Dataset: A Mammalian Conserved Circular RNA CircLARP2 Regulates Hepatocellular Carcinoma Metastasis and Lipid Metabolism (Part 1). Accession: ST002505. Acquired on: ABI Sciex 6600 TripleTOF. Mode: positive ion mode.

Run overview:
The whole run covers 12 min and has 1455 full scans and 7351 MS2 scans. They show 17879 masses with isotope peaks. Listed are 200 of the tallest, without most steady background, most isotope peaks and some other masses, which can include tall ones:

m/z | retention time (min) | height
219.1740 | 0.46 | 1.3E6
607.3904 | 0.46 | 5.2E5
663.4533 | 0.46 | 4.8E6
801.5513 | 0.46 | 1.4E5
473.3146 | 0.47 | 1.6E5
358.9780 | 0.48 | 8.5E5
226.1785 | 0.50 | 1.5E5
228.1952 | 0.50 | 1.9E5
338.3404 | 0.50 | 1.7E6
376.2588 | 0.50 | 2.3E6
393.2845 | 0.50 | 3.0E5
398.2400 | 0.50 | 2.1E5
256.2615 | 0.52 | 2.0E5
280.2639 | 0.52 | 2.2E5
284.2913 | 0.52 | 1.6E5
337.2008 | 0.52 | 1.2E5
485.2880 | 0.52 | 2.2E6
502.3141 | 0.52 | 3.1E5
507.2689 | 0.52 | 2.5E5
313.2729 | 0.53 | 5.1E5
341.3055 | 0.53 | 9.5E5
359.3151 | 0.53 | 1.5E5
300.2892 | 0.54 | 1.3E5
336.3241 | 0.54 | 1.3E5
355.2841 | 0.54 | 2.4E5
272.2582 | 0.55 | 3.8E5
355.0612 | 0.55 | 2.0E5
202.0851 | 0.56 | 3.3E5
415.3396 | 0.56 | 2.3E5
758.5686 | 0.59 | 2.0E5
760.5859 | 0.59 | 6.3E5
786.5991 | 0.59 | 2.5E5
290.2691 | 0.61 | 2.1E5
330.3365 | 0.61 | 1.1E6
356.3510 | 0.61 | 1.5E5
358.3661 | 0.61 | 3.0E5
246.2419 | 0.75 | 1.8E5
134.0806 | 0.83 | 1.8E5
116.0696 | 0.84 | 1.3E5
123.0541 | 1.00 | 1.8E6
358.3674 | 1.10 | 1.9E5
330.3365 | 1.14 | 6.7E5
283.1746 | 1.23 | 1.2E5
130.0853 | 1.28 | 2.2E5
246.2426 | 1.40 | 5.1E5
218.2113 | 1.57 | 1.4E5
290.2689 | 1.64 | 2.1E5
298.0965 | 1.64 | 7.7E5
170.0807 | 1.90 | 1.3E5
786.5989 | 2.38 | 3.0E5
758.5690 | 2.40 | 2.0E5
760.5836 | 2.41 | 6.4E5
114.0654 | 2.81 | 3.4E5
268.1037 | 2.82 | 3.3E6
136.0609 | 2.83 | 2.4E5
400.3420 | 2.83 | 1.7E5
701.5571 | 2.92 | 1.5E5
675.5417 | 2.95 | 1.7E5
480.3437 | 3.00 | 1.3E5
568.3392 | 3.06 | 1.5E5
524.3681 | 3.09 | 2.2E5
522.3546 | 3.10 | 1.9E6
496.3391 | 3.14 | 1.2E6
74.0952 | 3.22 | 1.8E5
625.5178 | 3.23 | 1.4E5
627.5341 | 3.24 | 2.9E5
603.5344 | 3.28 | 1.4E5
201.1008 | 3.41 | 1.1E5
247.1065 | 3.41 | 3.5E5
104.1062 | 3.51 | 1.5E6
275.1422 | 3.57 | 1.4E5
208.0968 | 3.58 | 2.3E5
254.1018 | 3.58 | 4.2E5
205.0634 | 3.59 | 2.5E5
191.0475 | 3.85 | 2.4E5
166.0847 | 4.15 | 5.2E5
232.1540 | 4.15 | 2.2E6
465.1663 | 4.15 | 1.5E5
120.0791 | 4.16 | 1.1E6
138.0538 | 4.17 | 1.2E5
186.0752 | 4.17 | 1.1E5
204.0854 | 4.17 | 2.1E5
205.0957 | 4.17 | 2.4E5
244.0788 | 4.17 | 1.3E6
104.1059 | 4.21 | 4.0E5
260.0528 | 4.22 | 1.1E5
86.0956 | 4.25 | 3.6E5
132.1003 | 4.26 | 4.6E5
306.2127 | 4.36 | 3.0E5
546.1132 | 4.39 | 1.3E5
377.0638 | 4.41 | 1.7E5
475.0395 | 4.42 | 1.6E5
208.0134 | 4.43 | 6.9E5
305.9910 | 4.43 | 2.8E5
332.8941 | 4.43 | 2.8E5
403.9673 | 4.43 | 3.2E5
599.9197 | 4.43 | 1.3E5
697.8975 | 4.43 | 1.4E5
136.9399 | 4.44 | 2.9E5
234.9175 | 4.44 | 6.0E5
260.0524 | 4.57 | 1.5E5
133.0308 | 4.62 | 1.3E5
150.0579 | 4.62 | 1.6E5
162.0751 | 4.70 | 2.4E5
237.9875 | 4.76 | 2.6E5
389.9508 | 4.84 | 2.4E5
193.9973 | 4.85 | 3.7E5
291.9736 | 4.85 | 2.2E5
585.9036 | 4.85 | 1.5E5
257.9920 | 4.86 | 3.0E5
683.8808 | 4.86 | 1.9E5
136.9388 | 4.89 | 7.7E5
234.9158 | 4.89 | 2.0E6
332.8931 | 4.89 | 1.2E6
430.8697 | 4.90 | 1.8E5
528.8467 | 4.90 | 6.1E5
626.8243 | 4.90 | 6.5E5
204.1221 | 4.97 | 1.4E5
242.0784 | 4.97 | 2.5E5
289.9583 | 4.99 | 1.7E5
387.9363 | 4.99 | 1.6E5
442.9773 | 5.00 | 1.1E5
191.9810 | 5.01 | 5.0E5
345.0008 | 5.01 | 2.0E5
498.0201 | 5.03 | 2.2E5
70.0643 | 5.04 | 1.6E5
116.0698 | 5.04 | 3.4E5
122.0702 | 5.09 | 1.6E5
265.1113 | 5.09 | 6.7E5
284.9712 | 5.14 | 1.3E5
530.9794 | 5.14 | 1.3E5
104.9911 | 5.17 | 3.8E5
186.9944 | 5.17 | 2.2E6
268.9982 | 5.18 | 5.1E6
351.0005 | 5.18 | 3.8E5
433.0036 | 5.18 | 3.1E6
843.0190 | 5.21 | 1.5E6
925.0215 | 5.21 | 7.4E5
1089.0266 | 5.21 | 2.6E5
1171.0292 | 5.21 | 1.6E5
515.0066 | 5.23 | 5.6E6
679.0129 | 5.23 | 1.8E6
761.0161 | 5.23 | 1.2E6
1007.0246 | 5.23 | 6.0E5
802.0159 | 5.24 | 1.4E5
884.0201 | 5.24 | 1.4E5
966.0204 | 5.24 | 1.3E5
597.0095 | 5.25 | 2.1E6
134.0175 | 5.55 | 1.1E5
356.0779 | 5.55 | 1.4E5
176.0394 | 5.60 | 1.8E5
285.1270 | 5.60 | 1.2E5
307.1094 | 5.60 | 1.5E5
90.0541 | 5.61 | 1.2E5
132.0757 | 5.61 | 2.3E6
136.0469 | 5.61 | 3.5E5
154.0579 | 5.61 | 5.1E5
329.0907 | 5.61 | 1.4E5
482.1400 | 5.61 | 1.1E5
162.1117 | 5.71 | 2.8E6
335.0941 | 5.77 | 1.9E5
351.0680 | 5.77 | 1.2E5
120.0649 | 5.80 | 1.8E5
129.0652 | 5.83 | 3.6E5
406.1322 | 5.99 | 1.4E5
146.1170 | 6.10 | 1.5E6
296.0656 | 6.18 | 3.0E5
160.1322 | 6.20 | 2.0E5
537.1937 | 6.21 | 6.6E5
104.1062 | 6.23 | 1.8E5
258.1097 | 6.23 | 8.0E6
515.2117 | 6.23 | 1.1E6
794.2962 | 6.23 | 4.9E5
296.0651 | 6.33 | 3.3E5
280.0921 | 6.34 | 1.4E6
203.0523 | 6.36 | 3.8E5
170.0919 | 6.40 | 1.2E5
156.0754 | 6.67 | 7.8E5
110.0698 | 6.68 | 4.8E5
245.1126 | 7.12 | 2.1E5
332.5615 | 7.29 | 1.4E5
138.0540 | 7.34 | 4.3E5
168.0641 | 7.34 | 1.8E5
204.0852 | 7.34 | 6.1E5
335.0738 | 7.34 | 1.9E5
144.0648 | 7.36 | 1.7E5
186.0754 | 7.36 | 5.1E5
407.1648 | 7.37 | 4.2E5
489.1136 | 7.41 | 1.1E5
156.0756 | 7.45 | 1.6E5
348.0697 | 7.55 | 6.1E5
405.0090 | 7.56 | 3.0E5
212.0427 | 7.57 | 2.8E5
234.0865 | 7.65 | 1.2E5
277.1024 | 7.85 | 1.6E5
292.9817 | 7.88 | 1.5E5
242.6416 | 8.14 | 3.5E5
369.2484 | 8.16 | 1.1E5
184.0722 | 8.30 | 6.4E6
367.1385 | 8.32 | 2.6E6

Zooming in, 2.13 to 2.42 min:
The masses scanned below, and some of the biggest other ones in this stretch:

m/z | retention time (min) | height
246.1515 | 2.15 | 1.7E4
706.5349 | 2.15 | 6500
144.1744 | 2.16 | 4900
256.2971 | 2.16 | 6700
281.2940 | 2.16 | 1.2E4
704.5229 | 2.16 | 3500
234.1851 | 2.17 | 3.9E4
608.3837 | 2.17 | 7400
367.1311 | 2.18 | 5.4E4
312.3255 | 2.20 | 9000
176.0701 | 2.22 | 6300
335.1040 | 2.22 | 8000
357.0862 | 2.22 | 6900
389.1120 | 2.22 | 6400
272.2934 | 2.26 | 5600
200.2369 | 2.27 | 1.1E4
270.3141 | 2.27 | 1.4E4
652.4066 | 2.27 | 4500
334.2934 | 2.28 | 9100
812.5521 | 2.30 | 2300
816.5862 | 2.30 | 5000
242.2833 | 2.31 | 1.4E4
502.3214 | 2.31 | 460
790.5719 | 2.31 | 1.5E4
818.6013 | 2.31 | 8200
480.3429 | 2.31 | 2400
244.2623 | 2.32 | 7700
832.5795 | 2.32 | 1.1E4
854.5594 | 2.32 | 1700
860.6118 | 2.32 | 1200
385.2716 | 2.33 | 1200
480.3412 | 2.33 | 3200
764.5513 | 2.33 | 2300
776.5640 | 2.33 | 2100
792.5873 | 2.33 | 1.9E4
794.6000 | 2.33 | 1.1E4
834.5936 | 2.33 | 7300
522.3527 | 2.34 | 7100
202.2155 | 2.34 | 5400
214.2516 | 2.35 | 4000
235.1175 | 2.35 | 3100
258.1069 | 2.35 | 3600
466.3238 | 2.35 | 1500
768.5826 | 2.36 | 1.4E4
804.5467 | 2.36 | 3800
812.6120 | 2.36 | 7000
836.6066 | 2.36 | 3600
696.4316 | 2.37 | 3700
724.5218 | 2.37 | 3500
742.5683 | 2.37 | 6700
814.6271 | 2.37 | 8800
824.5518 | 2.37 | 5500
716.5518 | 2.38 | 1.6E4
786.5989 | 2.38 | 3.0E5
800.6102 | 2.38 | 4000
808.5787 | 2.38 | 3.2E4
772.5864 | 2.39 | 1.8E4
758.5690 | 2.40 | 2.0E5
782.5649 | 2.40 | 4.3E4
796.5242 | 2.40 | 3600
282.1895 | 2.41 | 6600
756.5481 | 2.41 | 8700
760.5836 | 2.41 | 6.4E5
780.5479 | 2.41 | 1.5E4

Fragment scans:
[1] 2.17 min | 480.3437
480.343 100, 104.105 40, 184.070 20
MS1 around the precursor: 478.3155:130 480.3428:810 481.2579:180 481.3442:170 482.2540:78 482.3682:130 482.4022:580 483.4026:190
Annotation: The ion is C24H51NO6P+. Estimated probability 1.00. Class: Glycerophospholipids.
Peaks:
- m/z 480.343 C24H51NO6P+ precursor
- m/z 104.105 C5H14NO+

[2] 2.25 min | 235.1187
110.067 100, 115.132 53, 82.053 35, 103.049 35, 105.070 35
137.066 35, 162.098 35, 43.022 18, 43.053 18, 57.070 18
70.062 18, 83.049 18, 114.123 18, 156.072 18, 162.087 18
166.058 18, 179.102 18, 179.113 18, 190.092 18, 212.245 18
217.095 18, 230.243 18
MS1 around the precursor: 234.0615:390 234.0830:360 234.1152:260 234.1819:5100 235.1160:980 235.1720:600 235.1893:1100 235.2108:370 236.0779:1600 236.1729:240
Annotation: Small ions: 105.070 C8H9+, 103.049 C3H7N2O2+, 57.070 C4H9+, 43.053 C3H7+. The spectrum may be mixed.

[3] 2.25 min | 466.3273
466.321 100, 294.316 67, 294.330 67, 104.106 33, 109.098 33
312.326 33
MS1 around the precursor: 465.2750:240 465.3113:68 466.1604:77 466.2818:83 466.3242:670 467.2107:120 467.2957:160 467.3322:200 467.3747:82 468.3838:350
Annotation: A weak lead: LPE O-18:1, C23H48NO6P, [M+H]+. Estimated probability 0.64.
Peaks:
- m/z 312.326 C20H42NO+
- m/z 294.316 C20H40N+
- m/z 104.106 C5H14NO+

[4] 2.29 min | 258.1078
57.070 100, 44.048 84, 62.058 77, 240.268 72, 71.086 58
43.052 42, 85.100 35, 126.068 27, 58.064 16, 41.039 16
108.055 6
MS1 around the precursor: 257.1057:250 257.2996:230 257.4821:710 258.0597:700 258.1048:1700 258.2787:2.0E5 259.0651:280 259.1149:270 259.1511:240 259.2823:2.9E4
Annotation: Small ions: 85.100 C6H13+, 71.086 C5H11+, 58.064 C3H8N+, 57.070 C4H9+, 44.048 C2H6N+, 41.039 C3H5+. The spectrum may be mixed.

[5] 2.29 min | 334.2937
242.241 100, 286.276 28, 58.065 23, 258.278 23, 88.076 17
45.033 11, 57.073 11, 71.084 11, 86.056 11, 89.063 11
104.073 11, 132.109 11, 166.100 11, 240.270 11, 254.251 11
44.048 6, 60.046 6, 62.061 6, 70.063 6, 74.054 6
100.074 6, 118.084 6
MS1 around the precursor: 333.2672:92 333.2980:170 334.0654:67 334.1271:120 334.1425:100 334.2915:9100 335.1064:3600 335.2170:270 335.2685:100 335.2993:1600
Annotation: The ion is C18H40NO4+. This scan alone may not settle the call.

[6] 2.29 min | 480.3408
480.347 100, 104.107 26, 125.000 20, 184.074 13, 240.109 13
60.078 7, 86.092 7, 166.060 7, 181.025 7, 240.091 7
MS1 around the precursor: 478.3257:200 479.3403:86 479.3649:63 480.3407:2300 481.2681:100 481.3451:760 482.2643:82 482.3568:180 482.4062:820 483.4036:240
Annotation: C24H51NO6P+; most likely C24H50NO6P as [M+H]+. No structure assigned. Estimated probability 0.94. Class: Glycerophospholipids.
Peaks:
- m/z 480.347 C24H51NO6P+ precursor
- m/z 181.025 C5H10O5P+
- m/z 125.000 C2H6O4P+
- m/z 104.107 C5H14NO+

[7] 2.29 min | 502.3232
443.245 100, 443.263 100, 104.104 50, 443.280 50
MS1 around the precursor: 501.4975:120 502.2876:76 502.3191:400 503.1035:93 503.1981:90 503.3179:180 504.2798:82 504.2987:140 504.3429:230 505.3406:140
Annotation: Appears at about the same time as scan 6, and together they fit one molecule, C24H50NO6P, as [M+H]+ there and [M+Na]+ here. That would make the ion C24H50NNaO6P+.

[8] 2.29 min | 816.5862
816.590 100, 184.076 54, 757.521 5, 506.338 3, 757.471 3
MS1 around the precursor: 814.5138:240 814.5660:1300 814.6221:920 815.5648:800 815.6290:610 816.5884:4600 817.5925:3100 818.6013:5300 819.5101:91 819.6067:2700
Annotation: Tentative composition C46H84NNaO7P+. This ion alone may not settle the call. Estimated probability 0.82.
Peaks:
- m/z 816.590 C46H84NNaO7P+ precursor
- m/z 184.076 C12H10NO+

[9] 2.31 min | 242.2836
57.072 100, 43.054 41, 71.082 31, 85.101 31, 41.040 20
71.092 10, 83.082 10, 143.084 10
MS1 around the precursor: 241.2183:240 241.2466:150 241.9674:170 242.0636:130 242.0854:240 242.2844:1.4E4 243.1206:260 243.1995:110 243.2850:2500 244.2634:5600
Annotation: The ion is C16H36N+. This scan alone may not settle the call. Some main peaks are unassigned, so the spectrum may be mixed.

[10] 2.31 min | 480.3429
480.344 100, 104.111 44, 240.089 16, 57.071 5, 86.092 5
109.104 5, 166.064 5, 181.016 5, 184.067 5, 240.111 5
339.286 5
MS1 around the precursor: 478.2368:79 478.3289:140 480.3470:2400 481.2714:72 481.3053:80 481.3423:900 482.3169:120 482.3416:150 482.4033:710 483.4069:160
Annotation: The ion is C24H51NO6P+.

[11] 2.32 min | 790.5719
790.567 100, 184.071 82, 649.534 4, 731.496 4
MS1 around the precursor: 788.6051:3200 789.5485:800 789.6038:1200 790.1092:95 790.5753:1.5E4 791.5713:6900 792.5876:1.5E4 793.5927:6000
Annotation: Tentative composition C44H82NNaO7P+. Estimated probability 0.74. Class: Glycerophospholipids.
Peaks:
- m/z 790.567 C44H82NNaO7P+ precursor
- m/z 731.496 C41H73NaO7P+ (loss of C3H9N)

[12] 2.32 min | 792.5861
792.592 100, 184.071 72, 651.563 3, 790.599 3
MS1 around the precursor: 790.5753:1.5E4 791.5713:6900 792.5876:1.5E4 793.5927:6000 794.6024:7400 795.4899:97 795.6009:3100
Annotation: Tentative composition C46H83NO7P+. This scan alone may not settle the call.

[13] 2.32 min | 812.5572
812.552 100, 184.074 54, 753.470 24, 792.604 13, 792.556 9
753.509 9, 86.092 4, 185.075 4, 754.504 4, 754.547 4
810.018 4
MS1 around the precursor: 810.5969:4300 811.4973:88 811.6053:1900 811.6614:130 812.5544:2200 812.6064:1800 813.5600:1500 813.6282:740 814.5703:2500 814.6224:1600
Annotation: The ion is C46H80NNaO7P+. Estimated probability 0.96. Class: Glycerophospholipids. This ion alone may not settle the call.

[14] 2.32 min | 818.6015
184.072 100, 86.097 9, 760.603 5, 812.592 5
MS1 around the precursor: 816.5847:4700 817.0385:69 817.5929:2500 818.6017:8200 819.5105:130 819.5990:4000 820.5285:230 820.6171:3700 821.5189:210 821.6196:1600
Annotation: [M+H]+ of PC O-40:7, C48H84NO7P (rule-based lipid annotation).
Peaks:
- m/z 184.072 C5H15NO4P+
- m/z 86.097 C5H12N+

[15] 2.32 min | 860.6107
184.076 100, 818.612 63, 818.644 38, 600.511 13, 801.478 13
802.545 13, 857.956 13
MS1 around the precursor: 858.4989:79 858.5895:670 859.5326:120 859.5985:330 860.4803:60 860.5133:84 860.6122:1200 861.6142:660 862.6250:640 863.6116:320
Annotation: Tentative composition C50H87NO8P+. Estimated probability 0.62.
Peaks:
- m/z 818.612 C48H85NO7P+ (loss of C2H2O)
- m/z 184.076 C12H10NO+

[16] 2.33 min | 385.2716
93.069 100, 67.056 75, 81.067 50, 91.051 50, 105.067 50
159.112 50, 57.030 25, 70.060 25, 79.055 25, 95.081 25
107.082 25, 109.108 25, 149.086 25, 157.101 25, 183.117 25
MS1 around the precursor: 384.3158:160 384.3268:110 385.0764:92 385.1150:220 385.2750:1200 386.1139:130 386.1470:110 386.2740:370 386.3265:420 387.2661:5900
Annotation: Small ions: 157.101 C12H13+, 79.055 C6H7+.

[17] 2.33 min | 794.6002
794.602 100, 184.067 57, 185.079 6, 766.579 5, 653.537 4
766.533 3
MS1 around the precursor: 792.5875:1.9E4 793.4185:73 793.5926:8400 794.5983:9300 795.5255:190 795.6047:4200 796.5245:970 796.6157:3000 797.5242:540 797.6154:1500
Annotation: Tentative composition C46H85NO7P+.

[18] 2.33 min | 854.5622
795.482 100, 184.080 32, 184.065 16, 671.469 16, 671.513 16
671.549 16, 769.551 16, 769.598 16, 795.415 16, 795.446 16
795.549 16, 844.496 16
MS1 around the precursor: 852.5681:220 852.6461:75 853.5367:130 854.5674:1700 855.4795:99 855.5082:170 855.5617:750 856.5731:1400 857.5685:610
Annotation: The ion is C48H82NNaO8P+. This ion alone may not settle the call.

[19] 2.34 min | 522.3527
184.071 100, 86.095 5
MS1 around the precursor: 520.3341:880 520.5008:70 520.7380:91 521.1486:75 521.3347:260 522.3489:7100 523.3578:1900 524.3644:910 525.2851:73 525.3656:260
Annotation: The ion is C26H53NO7P+. This scan alone may not settle the call.

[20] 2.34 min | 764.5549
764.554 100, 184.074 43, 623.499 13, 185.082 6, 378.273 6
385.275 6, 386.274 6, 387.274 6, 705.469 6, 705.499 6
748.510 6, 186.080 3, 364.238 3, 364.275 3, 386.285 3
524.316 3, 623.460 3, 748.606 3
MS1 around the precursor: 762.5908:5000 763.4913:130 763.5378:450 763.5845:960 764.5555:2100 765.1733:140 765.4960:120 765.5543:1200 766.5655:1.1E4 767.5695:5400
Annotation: Level 3: PC O-36:6 | C44H78NO7P | [M+H]+.
Peaks:
- m/z 764.554 C44H79NO7P+ precursor
- m/z 524.316 C28H47NO6P+
- m/z 386.285 C28H36N+
- m/z 385.275 C25H37O3+
- m/z 378.273 C19H41NO4P+

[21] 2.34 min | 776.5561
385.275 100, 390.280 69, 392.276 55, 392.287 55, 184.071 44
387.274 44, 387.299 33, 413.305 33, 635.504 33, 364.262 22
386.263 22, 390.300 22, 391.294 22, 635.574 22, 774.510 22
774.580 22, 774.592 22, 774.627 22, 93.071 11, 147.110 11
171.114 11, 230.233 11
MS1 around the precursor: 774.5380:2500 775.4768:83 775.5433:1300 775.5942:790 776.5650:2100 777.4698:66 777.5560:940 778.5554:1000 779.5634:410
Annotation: Tentative composition C45H79NO7P+. Estimated probability 0.74. Class: Glycerophospholipids.
Peaks:
- m/z 635.574 C44H75O2+
- m/z 391.294 C21H44O4P+
- m/z 390.300 C24H40NO3+
- m/z 387.299 C22H44O3P+
- m/z 385.275 C25H37O3+
- m/z 93.071 C7H9+

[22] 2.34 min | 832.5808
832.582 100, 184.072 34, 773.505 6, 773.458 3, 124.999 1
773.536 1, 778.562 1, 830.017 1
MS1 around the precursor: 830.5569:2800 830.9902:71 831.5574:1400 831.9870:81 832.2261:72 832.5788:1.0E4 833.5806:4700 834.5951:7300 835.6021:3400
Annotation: C48H83NO8P+; most likely C48H82NO8P as [M+H]+. No structure assigned. Estimated probability 0.95. Class: Glycerophospholipids.
Peaks:
- m/z 832.582 C48H83NO8P+ precursor
- m/z 773.505 C45H74O8P+ (loss of C3H9N)
- m/z 184.072 C5H15NO4P+
- m/z 124.999 C2H6O4P+

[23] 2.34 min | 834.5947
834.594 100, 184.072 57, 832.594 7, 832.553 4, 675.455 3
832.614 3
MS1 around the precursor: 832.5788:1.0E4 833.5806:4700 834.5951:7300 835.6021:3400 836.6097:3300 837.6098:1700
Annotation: Lipid: PC 40:6 (C48H84NO8P, [M+H]+). Only the total of carbons and double bonds is known.
Peaks:
- m/z 834.594 C48H85NO8P+ precursor
- m/z 184.072 C5H15NO4P+

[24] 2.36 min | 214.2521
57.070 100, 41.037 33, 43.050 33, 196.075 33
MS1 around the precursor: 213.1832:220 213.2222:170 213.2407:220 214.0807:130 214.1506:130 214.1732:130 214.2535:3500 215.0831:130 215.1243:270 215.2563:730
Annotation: The ion is C14H32N+. Estimated probability 1.00. Class: Organonitrogen compounds.
Peaks:
- m/z 57.070 C4H9+
- m/z 41.037 C3H5+

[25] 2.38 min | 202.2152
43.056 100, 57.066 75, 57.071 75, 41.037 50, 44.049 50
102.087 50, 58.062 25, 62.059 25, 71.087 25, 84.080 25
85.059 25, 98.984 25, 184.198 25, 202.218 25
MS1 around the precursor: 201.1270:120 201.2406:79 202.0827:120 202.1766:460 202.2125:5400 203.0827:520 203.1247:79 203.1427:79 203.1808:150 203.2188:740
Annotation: Tentative composition C12H28NO+. Some main peaks are unassigned, so the spectrum may be mixed.

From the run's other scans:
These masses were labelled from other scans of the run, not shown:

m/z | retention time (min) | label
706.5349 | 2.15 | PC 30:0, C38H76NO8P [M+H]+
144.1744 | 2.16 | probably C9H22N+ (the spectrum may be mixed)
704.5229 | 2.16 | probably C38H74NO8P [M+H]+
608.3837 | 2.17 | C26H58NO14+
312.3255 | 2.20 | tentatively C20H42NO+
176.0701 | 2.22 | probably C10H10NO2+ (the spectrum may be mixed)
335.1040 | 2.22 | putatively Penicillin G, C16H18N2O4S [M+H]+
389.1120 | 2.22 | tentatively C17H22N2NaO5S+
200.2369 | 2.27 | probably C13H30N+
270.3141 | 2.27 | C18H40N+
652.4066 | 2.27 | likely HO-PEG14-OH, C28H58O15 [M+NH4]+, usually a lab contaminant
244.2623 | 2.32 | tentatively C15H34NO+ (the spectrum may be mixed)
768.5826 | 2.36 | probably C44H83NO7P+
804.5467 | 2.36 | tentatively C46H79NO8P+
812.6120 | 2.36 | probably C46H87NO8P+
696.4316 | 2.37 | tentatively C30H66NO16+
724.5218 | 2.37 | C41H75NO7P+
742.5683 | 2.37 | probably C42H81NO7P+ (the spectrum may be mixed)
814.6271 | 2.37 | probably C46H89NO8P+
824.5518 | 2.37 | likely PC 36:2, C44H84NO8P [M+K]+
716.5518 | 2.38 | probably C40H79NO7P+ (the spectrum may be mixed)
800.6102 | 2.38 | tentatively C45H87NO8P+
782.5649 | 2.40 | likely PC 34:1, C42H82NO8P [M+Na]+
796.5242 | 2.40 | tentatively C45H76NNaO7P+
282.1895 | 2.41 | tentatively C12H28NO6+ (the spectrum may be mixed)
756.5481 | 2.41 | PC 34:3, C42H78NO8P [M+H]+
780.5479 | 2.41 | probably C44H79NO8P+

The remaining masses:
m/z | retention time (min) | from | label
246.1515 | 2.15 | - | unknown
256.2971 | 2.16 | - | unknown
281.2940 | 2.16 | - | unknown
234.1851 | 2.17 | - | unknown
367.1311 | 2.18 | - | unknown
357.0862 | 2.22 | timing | probably [M+Na]+ of the molecule that gives 335.1040 (putatively Penicillin G)
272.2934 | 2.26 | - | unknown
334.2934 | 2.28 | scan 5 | probably C18H40NO4+
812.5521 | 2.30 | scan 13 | probably C46H80NNaO7P+
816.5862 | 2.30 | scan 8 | tentatively C46H84NNaO7P+
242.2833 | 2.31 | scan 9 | probably C16H36N+ (the spectrum may be mixed)
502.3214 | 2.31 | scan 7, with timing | probably [M+Na]+ of the molecule that gives 480.3412 (C24H50NO6P)
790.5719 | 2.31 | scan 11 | tentatively C44H82NNaO7P+
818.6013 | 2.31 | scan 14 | PC O-40:7, C48H84NO7P [M+H]+
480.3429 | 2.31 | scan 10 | probably C24H51NO6P+
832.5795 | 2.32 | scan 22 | probably C48H82NO8P [M+H]+
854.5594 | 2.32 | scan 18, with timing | probably [M+Na]+ of the molecule that gives 832.5795 (C48H82NO8P)
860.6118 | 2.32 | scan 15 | tentatively C50H87NO8P+
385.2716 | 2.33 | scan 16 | unknown
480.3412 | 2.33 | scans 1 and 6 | probably C24H50NO6P [M+H]+
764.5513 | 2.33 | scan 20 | PC O-36:6, C44H78NO7P [M+H]+
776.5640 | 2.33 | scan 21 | tentatively C45H79NO7P+
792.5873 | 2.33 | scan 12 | tentatively C46H83NO7P+
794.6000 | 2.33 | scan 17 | tentatively C46H85NO7P+
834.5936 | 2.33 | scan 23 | PC 40:6, C48H84NO8P [M+H]+
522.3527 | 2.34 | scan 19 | probably C26H53NO7P+
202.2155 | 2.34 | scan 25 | tentatively C12H28NO+ (the spectrum may be mixed)
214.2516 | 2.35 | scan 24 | C14H32N+
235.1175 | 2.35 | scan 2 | unknown
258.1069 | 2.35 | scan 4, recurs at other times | unknown (perhaps background, or a peak's tail)
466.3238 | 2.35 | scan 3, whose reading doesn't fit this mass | unknown
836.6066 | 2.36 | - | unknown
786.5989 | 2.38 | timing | probably [M+H]+ of the molecule that gives 824.5518 (likely PC 36:2)
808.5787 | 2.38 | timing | probably [M+Na]+ of the molecule that gives 824.5518 (likely PC 36:2)
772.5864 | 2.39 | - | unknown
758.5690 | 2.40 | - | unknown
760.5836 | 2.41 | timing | probably [M+H]+ of the molecule that gives 782.5649 (likely PC 34:1)

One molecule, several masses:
- At 2.22 min, 2 masses probably come from one molecule, putatively Penicillin G (C16H18N2O4S): 335.1040 [M+H]+ and 357.0862 [M+Na]+.
- At 2.32 min, 2 masses probably come from one molecule, C48H82NO8P: 832.5795 [M+H]+ and 854.5594 [M+Na]+.
- At 2.33 min, 2 masses probably come from one molecule, C24H50NO6P: 480.3412 [M+H]+ and 502.3214 [M+Na]+.
- At 2.37 min, 3 masses probably come from one molecule, likely PC 36:2 (C44H84NO8P): 824.5518 [M+K]+, 786.5989 [M+H]+ and 808.5787 [M+Na]+.
- At 2.40 min, 2 masses probably come from one molecule, likely PC 34:1 (C42H82NO8P): 782.5649 [M+Na]+ and 760.5836 [M+H]+.